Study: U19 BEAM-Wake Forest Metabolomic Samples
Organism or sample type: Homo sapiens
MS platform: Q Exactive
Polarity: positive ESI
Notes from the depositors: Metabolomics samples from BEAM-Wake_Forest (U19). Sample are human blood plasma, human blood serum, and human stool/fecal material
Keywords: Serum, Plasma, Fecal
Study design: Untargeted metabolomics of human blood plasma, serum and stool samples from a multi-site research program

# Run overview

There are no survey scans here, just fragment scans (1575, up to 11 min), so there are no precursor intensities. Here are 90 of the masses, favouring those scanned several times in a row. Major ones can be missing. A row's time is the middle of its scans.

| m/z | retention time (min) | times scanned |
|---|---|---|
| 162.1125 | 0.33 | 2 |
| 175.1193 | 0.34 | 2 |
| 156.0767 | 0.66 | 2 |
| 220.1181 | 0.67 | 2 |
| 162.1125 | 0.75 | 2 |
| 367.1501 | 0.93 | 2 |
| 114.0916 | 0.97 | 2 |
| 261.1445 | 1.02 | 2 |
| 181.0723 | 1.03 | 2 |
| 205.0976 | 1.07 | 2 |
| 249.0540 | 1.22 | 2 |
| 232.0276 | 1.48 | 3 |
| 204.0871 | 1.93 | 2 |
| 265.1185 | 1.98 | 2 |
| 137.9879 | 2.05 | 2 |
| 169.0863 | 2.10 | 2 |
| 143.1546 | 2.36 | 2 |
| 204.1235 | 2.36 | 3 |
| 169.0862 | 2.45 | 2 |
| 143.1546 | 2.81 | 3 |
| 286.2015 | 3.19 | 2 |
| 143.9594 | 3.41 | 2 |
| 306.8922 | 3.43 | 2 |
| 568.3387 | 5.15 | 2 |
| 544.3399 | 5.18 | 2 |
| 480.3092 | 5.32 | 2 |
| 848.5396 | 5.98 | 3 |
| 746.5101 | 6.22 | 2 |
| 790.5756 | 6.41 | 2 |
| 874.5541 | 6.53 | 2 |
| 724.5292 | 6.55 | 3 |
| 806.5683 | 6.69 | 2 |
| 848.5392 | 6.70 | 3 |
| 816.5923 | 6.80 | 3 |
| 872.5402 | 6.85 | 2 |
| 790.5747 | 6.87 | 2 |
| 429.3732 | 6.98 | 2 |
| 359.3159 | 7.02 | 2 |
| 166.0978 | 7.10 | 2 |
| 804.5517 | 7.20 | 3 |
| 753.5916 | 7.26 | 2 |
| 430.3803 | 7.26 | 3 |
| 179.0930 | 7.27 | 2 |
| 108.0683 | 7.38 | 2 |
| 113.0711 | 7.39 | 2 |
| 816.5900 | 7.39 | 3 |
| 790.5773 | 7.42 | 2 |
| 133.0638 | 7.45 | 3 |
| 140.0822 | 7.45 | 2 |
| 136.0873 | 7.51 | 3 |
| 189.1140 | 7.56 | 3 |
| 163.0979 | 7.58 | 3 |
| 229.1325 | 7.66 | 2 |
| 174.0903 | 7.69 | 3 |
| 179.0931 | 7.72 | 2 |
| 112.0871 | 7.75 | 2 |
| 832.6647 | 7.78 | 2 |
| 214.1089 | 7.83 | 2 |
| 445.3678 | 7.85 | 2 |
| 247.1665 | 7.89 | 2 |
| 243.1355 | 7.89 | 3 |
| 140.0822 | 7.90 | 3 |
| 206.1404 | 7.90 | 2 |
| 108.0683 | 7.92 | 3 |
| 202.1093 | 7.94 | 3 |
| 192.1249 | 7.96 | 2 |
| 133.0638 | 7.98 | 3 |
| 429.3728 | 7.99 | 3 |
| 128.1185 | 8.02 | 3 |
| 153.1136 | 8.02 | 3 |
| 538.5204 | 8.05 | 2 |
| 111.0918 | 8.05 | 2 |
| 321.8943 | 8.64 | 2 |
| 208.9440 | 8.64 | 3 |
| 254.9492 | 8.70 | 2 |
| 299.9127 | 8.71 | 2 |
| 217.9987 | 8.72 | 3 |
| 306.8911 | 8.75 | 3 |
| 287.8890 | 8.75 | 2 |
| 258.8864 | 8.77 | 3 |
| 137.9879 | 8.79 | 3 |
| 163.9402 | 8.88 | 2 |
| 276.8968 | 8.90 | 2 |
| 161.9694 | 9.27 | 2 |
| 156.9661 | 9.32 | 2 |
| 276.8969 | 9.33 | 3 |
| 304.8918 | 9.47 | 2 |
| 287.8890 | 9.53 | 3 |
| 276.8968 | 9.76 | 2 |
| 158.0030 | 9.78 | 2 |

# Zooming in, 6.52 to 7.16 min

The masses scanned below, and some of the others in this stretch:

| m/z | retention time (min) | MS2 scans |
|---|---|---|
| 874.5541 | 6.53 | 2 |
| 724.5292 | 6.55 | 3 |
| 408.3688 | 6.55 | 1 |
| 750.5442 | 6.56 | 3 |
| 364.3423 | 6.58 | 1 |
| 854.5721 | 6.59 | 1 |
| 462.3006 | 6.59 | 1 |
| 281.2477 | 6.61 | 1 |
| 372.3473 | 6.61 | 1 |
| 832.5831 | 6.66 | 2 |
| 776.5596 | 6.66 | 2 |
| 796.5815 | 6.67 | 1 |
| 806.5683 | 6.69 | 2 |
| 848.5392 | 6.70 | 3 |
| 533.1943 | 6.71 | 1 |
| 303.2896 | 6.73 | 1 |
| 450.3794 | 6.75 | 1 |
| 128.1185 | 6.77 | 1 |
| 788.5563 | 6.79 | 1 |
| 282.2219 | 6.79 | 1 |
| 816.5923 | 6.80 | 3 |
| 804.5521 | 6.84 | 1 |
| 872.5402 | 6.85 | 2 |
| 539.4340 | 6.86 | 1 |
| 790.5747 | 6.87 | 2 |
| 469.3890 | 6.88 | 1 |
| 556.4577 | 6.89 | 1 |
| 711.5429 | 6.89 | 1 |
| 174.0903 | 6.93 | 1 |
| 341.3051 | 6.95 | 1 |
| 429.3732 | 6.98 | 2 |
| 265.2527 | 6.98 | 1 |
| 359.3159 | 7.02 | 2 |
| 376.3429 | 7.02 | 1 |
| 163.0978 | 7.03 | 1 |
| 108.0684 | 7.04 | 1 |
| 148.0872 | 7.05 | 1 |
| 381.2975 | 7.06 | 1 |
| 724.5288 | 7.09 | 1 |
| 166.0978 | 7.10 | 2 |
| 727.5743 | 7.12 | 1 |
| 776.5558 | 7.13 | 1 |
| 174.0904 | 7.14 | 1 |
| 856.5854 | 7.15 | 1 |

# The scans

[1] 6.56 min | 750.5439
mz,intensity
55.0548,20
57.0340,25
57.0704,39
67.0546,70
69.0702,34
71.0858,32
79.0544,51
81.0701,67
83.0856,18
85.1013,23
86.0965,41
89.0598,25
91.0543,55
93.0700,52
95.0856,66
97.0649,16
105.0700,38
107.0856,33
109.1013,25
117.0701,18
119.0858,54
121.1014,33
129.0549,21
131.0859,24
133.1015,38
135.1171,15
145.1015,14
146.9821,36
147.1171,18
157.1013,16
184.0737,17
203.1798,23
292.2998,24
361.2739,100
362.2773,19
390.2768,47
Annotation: Composition C43H77NO7P+; not identified further. Estimated probability 0.96.
Fragment ions:
  390.2768: C20H41NO4P+
  361.2739: C23H37O3+
  292.2998: C20H38N+
  203.1798: C15H23+
  184.0737: C5H15NO4P+
  157.1013: C12H13+
  147.1171: C11H15+
  145.1015: C11H13+
  135.1171: C10H15+
  133.1015: C10H13+
  131.0859: C10H11+
  129.0549: C6H9O3+
  121.1014: C9H13+
  119.0858: C9H11+
  117.0701: C9H9+
  109.1013: C8H13+
  107.0856: C8H11+
  105.0700: C8H9+
  97.0649: C6H9O+
  95.0856: C7H11+
  93.0700: C7H9+
  91.0543: C7H7+
  86.0965: C5H12N+
  85.1013: C6H13+
  83.0856: C6H11+
  81.0701: C6H9+
  79.0544: C6H7+
  71.0858: C5H11+
  69.0702: C5H9+
  67.0546: C5H7+
  57.0704: C4H9+
  57.0340: C3H5O+
  55.0548: C4H7+

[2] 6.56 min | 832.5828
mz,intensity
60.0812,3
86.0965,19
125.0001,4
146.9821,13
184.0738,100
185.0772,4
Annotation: [M+H]+ of PC 40:7, C48H82NO8P. Estimated probability 0.91.
Fragment ions:
  184.0738: C5H15NO4P+
  125.0001: C2H6O4P+
  86.0965: C5H12N+

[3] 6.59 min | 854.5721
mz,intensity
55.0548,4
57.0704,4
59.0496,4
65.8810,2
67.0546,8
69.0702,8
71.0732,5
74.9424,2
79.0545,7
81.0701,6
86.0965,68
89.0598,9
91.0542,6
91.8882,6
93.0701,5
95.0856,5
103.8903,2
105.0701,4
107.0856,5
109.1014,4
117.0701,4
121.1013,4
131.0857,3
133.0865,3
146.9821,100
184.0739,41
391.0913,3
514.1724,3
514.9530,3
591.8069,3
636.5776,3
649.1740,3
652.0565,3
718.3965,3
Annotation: Best ion formula, uncertain: C50H81NO8P+. This spectrum alone may not be enough to confirm it. Estimated probability 0.51.
Fragment ions:
  184.0739: C5H15NO4P+
  107.0856: C8H11+
  95.0856: C7H11+
  93.0701: C7H9+
  91.0542: C7H7+
  86.0965: C5H12N+
  81.0701: C6H9+
  79.0545: C6H7+
  69.0702: C5H9+
  67.0546: C5H7+
  59.0496: C3H7O+
  57.0704: C4H9+
  55.0548: C4H7+

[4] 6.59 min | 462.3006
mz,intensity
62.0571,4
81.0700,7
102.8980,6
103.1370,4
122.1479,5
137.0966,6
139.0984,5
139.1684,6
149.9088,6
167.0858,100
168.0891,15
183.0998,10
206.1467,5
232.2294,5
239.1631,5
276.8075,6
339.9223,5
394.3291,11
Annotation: Best ion formula, uncertain: C30H40NO3+. Estimated probability 0.56.
Fragment ions:
  167.0858: C13H11+
  137.0966: C9H13O+
  81.0700: C6H9+

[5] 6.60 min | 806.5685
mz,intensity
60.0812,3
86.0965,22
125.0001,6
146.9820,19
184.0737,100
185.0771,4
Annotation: [M+H]+ of PC 38:6, C46H80NO8P. Estimated probability 0.96.
Fragment ions:
  184.0737: C5H15NO4P+
  125.0001: C2H6O4P+
  86.0965: C5H12N+

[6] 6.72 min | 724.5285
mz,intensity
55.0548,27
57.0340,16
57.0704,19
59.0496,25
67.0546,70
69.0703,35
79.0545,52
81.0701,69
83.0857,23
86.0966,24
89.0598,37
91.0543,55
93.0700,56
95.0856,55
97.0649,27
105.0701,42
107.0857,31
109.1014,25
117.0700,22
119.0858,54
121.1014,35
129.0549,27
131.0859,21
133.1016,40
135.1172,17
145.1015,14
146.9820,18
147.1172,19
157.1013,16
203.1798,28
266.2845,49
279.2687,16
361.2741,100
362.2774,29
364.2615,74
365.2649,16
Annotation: Composition C41H75NO7P+; not identified further. Estimated probability 1.00.
Fragment ions:
  364.2615: C18H39NO4P+
  361.2741: C23H37O3+
  279.2687: C19H35O+
  266.2845: C18H36N+
  203.1798: C15H23+
  157.1013: C12H13+
  147.1172: C11H15+
  145.1015: C11H13+
  135.1172: C10H15+
  133.1016: C10H13+
  131.0859: C10H11+
  129.0549: C6H9O3+
  121.1014: C9H13+
  119.0858: C9H11+
  117.0700: C9H9+
  109.1014: C8H13+
  107.0857: C8H11+
  105.0701: C8H9+
  97.0649: C6H9O+
  95.0856: C7H11+
  93.0700: C7H9+
  91.0543: C7H7+
  86.0966: C5H12N+
  83.0857: C6H11+
  81.0701: C6H9+
  79.0545: C6H7+
  69.0703: C5H9+
  67.0546: C5H7+
  59.0496: C3H7O+
  57.0704: C4H9+
  57.0340: C3H5O+
  55.0548: C4H7+

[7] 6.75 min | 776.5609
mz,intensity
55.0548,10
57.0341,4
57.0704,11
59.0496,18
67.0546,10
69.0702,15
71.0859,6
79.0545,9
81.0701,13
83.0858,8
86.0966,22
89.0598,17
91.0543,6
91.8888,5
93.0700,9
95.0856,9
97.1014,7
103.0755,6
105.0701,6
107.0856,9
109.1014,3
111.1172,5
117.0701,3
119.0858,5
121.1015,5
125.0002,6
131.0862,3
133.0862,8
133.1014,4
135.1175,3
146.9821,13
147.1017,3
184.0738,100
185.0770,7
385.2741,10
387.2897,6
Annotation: Best ion formula, uncertain: C45H79NO7P+.
Fragment ions:
  387.2897: C25H39O3+
  385.2741: C25H37O3+
  184.0738: C5H15NO4P+
  133.1014: C10H13+
  125.0002: C2H6O4P+
  121.1015: C9H13+
  119.0858: C9H11+
  111.1172: C8H15+
  107.0856: C8H11+
  105.0701: C8H9+
  103.0755: C5H11O2+
  97.1014: C7H13+
  95.0856: C7H11+
  93.0700: C7H9+
  91.0543: C7H7+
  86.0966: C5H12N+
  83.0858: C6H11+
  81.0701: C6H9+
  79.0545: C6H7+
  71.0859: C5H11+
  69.0702: C5H9+
  67.0546: C5H7+
  59.0496: C3H7O+
  57.0704: C4H9+
  55.0548: C4H7+

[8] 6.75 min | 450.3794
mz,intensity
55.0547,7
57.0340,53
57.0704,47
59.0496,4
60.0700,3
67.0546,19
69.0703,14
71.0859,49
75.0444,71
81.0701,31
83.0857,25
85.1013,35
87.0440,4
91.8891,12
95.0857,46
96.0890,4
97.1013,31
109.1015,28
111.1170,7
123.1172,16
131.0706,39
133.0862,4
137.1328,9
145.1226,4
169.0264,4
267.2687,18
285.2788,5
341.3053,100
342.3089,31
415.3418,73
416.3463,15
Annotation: [M+NH4]+ of C24H48O6; a weak lead is 3-(2,3-Dihydroxypropoxy)-2-hydroxypropyl stearate, CCCCCCCCCCCCCCCCCC(=O)OCC(O)COCC(O)CO or something close to it. Estimated probability 0.54.
Fragment ions:
  415.3418: C24H47O5+ (loss of H2O + NH3)
  341.3053: C21H41O3+
  285.2788: C18H37O2+
  145.1226: C8H17O2+
  137.1328: C10H17+
  131.0706: C6H11O3+
  123.1172: C9H15+
  111.1170: C8H15+
  109.1015: C8H13+
  97.1013: C7H13+
  95.0857: C7H11+
  87.0440: C4H7O2+
  85.1013: C6H13+
  83.0857: C6H11+
  81.0701: C6H9+
  75.0444: C3H7O2+
  71.0859: C5H11+
  69.0703: C5H9+
  67.0546: C5H7+
  59.0496: C3H7O+
  57.0704: C4H9+
  57.0340: C3H5O+
  55.0547: C4H7+

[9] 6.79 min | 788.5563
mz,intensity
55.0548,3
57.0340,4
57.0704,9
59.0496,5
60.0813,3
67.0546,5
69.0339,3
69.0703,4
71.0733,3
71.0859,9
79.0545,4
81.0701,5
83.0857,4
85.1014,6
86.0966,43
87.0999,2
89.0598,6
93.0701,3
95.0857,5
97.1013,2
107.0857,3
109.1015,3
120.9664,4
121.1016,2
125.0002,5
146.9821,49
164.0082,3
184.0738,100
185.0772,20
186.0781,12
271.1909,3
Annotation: Composition C44H80NNaO7P+; not identified further. Estimated probability 0.93.
Fragment ions:
  146.9821: C2H5NaO4P+
  95.0857: C7H11+
  86.0966: C5H12N+
  85.1014: C6H13+
  81.0701: C6H9+
  71.0859: C5H11+
  67.0546: C5H7+
  59.0496: C3H7O+
  57.0704: C4H9+

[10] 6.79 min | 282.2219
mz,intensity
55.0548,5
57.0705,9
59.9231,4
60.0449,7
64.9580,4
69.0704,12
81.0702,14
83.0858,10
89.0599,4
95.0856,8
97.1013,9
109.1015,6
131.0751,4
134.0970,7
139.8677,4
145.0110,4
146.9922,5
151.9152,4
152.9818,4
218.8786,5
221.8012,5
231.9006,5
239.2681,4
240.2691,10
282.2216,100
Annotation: Best ion formula, uncertain: C20H28N+. Estimated probability 0.82.
Fragment ions:
  282.2216: C20H28N+ (precursor)
  134.0970: C9H12N+
  109.1015: C8H13+
  97.1013: C7H13+
  95.0856: C7H11+
  83.0858: C6H11+
  81.0702: C6H9+
  69.0704: C5H9+
  57.0705: C4H9+
  55.0548: C4H7+

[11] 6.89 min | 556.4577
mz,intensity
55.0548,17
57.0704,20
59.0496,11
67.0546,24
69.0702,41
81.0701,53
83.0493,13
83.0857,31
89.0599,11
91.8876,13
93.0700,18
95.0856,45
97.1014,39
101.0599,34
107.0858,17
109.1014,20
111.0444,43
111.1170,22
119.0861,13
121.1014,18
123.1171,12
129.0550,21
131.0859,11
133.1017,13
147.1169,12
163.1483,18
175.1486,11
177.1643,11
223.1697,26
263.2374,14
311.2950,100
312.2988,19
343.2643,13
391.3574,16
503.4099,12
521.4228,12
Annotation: Best ion formula, uncertain: C32H62NO6+. Estimated probability 0.70.
Fragment ions:
  503.4099: C32H55O4+ (loss of 2 H2O + NH3)
  391.3574: C26H47O2+
  311.2950: C20H39O2+
  263.2374: C18H31O+
  223.1697: C14H23O2+
  177.1643: C13H21+
  175.1486: C13H19+
  163.1483: C12H19+
  147.1169: C11H15+
  133.1017: C10H13+
  131.0859: C10H11+
  129.0550: C6H9O3+
  123.1171: C9H15+
  121.1014: C9H13+
  119.0861: C9H11+
  111.1170: C8H15+
  111.0444: C6H7O2+
  109.1014: C8H13+
  107.0858: C8H11+
  101.0599: C5H9O2+
  97.1014: C7H13+
  95.0856: C7H11+
  93.0700: C7H9+
  83.0857: C6H11+
  83.0493: C5H7O+
  81.0701: C6H9+
  69.0702: C5H9+
  67.0546: C5H7+
  59.0496: C3H7O+
  57.0704: C4H9+
  55.0548: C4H7+

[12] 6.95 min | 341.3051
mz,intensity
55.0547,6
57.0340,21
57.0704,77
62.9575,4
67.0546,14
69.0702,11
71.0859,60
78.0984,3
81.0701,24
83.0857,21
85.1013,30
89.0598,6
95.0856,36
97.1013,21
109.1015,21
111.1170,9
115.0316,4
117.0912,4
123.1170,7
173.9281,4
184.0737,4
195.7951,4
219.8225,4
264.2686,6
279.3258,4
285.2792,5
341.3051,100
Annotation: Composition C21H41O3+; not identified further. Estimated probability 1.00.
Fragment ions:
  341.3051: C21H41O3+ (precursor)
  285.2792: C18H37O2+ (loss of C3H4O)
  123.1170: C9H15+
  117.0912: C6H13O2+
  111.1170: C8H15+
  109.1015: C8H13+
  97.1013: C7H13+
  95.0856: C7H11+
  85.1013: C6H13+
  83.0857: C6H11+
  81.0701: C6H9+
  71.0859: C5H11+
  69.0702: C5H9+
  67.0546: C5H7+
  57.0704: C4H9+
  57.0340: C3H5O+
  55.0547: C4H7+

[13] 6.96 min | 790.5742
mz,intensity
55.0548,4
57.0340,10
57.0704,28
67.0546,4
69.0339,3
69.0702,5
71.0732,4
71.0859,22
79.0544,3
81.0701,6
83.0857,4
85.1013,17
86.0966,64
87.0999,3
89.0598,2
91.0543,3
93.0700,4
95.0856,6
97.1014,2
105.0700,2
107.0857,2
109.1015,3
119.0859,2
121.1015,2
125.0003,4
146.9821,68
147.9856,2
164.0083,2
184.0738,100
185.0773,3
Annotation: Composition C44H82NNaO7P+; not identified further. Estimated probability 0.90.
Fragment ions:
  146.9821: C2H5NaO4P+
  95.0856: C7H11+
  93.0700: C7H9+
  86.0966: C5H12N+
  85.1013: C6H13+
  83.0857: C6H11+
  81.0701: C6H9+
  71.0859: C5H11+
  69.0702: C5H9+
  67.0546: C5H7+
  57.0704: C4H9+
  57.0340: C3H5O+

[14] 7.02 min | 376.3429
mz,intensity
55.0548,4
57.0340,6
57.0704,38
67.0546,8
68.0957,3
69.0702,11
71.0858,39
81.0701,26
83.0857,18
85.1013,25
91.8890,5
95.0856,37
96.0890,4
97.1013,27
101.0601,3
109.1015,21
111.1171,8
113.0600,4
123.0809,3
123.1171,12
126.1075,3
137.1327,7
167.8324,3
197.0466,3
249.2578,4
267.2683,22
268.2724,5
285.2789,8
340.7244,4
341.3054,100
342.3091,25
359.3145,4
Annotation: C21H42O4, [M+NH4]+: MG 18:0 or an isomer (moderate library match).
Fragment ions:
  341.3054: C21H41O3+ (loss of H2O + NH3)
  285.2789: C18H37O2+ (loss of C3H9NO2)
  267.2683: C18H35O+
  249.2578: C18H33+
  137.1327: C10H17+
  123.1171: C9H15+
  111.1171: C8H15+
  109.1015: C8H13+
  101.0601: C5H9O2+
  97.1013: C7H13+
  95.0856: C7H11+
  85.1013: C6H13+
  83.0857: C6H11+
  81.0701: C6H9+
  71.0858: C5H11+

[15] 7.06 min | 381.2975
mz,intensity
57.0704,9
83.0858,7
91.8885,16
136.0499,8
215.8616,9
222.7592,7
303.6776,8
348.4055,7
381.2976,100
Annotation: Comes out with scan 14, and the two masses fit one molecule, C21H42O4, as [M+NH4]+ there and [M+Na]+ here. The ion is then C21H42NaO4+.

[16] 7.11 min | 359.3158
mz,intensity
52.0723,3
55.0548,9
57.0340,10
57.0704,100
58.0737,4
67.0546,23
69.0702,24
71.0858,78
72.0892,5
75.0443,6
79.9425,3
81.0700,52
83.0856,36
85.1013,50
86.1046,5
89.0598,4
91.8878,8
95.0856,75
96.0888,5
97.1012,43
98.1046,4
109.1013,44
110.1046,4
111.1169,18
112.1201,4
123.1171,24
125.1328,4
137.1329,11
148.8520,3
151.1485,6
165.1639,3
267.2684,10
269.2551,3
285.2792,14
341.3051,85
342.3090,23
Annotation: Comes out with scan 14, and together they fit one molecule, C21H42O4, as [M+NH4]+ there and [M+H]+ here. MG 18:0, C21H42O4, [M+H]+ (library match).
Fragment ions:
  341.3051: C21H41O3+ (loss of H2O)
  285.2792: C18H37O2+ (loss of C3H6O2)
  267.2684: C18H35O+ (loss of C3H8O3)
  165.1639: C12H21+
  151.1485: C11H19+
  137.1329: C10H17+
  125.1328: C9H17+
  123.1171: C9H15+
  111.1169: C8H15+
  109.1013: C8H13+
  97.1012: C7H13+
  95.0856: C7H11+
  85.1013: C6H13+
  83.0856: C6H11+
  81.0700: C6H9+
  75.0443: C3H7O2+
  71.0858: C5H11+
  69.0702: C5H9+
  67.0546: C5H7+
  57.0704: C4H9+
  57.0340: C3H5O+
  55.0548: C4H7+

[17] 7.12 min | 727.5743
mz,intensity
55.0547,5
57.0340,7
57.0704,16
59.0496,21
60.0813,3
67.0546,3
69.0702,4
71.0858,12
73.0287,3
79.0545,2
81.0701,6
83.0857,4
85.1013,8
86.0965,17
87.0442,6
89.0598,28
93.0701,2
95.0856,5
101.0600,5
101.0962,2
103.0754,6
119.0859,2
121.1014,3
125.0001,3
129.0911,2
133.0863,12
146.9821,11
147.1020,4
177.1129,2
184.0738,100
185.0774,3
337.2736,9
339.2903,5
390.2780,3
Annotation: Ion C41H80N2O6P+, likely [M+H]+ of C41H79N2O6P; structure open. Estimated probability 0.72.
Fragment ions:
  339.2903: C21H39O3+
  337.2736: C21H37O3+
  184.0738: C5H15NO4P+
  103.0754: C5H11O2+
  101.0600: C5H9O2+
  95.0856: C7H11+
  87.0442: C4H7O2+
  86.0965: C5H12N+
  85.1013: C6H13+
  81.0701: C6H9+
  71.0858: C5H11+
  69.0702: C5H9+
  59.0496: C3H7O+
  57.0704: C4H9+
  57.0340: C3H5O+
  55.0547: C4H7+

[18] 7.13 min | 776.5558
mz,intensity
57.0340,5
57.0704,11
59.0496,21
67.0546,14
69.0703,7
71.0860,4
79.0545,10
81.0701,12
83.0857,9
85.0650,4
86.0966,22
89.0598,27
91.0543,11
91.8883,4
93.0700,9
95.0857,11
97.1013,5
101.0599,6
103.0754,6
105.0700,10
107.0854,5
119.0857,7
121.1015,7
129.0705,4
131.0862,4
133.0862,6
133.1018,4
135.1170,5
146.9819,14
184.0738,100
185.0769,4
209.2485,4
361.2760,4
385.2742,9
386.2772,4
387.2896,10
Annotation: Low-mass fragments fit 135.1170 C10H15+, 133.0862 C6H13O3+, 121.1015 C9H13+, 119.0857 C9H11+, 105.0700 C8H9+, 103.0754 C5H11O2+, 101.0599 C5H9O2+, 95.0857 C7H11+, 93.0700 C7H9+, 91.0543 C7H7+, 89.0598 C4H9O2+, 86.0966 C5H12N+, 83.0857 C6H11+, 81.0701 C6H9+, 79.0545 C6H7+, 69.0703 C5H9+, 67.0546 C5H7+, 59.0496 C3H7O+, 57.0704 C4H9+.

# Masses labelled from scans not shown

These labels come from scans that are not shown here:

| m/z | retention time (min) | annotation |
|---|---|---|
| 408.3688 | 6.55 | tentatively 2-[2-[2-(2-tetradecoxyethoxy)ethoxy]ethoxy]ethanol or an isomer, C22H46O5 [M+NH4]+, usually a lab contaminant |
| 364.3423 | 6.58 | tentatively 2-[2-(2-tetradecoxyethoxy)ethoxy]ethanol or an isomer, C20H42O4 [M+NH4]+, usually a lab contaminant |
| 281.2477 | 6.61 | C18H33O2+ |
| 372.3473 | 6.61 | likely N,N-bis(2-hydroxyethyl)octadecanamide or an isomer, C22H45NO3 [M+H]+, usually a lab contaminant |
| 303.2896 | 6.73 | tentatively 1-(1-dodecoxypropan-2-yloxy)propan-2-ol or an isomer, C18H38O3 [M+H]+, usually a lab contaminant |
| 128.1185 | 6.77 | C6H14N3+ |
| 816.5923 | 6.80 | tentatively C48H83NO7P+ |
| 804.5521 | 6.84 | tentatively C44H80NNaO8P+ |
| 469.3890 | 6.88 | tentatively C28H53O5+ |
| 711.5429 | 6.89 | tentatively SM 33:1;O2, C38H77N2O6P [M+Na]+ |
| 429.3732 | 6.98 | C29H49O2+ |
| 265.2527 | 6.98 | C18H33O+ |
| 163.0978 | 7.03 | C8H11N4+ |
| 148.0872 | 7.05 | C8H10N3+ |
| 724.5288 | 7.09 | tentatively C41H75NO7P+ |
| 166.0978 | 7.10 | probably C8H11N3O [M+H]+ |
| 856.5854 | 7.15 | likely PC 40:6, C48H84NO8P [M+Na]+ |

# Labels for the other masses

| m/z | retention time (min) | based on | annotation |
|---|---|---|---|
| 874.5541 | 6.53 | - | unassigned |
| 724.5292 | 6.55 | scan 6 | C41H75NO7P+ |
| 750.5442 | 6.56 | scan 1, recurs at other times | C43H77NO7P+ (perhaps background, or a peak's tail) |
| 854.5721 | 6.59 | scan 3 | tentatively C50H81NO8P+ |
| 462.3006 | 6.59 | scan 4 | tentatively C30H40NO3+ |
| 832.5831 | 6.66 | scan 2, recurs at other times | PC 40:7, C48H82NO8P [M+H]+ (perhaps background, or a peak's tail) |
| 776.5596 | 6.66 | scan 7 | tentatively C45H79NO7P+ |
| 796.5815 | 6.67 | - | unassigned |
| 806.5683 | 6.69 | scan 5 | PC 38:6, C46H80NO8P [M+H]+ |
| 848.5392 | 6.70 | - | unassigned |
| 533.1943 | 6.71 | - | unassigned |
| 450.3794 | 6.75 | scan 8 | tentatively 3-(2,3-Dihydroxypropoxy)-2-hydroxypropyl stearate or an isomer, C24H48O6 [M+NH4]+, usually a lab contaminant |
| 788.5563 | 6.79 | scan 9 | C44H80NNaO7P+ |
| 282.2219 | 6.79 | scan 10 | tentatively C20H28N+ |
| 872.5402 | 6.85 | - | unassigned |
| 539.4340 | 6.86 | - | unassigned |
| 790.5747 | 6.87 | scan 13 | C44H82NNaO7P+ |
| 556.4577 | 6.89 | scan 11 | tentatively C32H62NO6+ |
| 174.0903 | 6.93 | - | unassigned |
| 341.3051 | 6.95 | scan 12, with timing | probably [M+H-H2O]+ of the molecule that gives 359.3159 (putatively MG 18:0) |
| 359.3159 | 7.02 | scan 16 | putatively MG 18:0, C21H42O4 [M+H]+ |
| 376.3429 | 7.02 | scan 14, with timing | probably [M+NH4]+ of the molecule that gives 359.3159 (putatively MG 18:0) |
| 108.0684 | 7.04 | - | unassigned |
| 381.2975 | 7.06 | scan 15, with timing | probably [M+Na]+ of the molecule that gives 359.3159 (putatively MG 18:0) |
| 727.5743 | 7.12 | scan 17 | probably C41H79N2O6P [M+H]+ |
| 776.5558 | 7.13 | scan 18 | unassigned |
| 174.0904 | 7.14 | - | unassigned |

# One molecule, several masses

- At 7.02 min, 4 masses probably come from one molecule, putatively MG 18:0 (C21H42O4): 359.3159 [M+H]+, 381.2975 [M+Na]+, 376.3429 [M+NH4]+ and 341.3051 [M+H-H2O]+.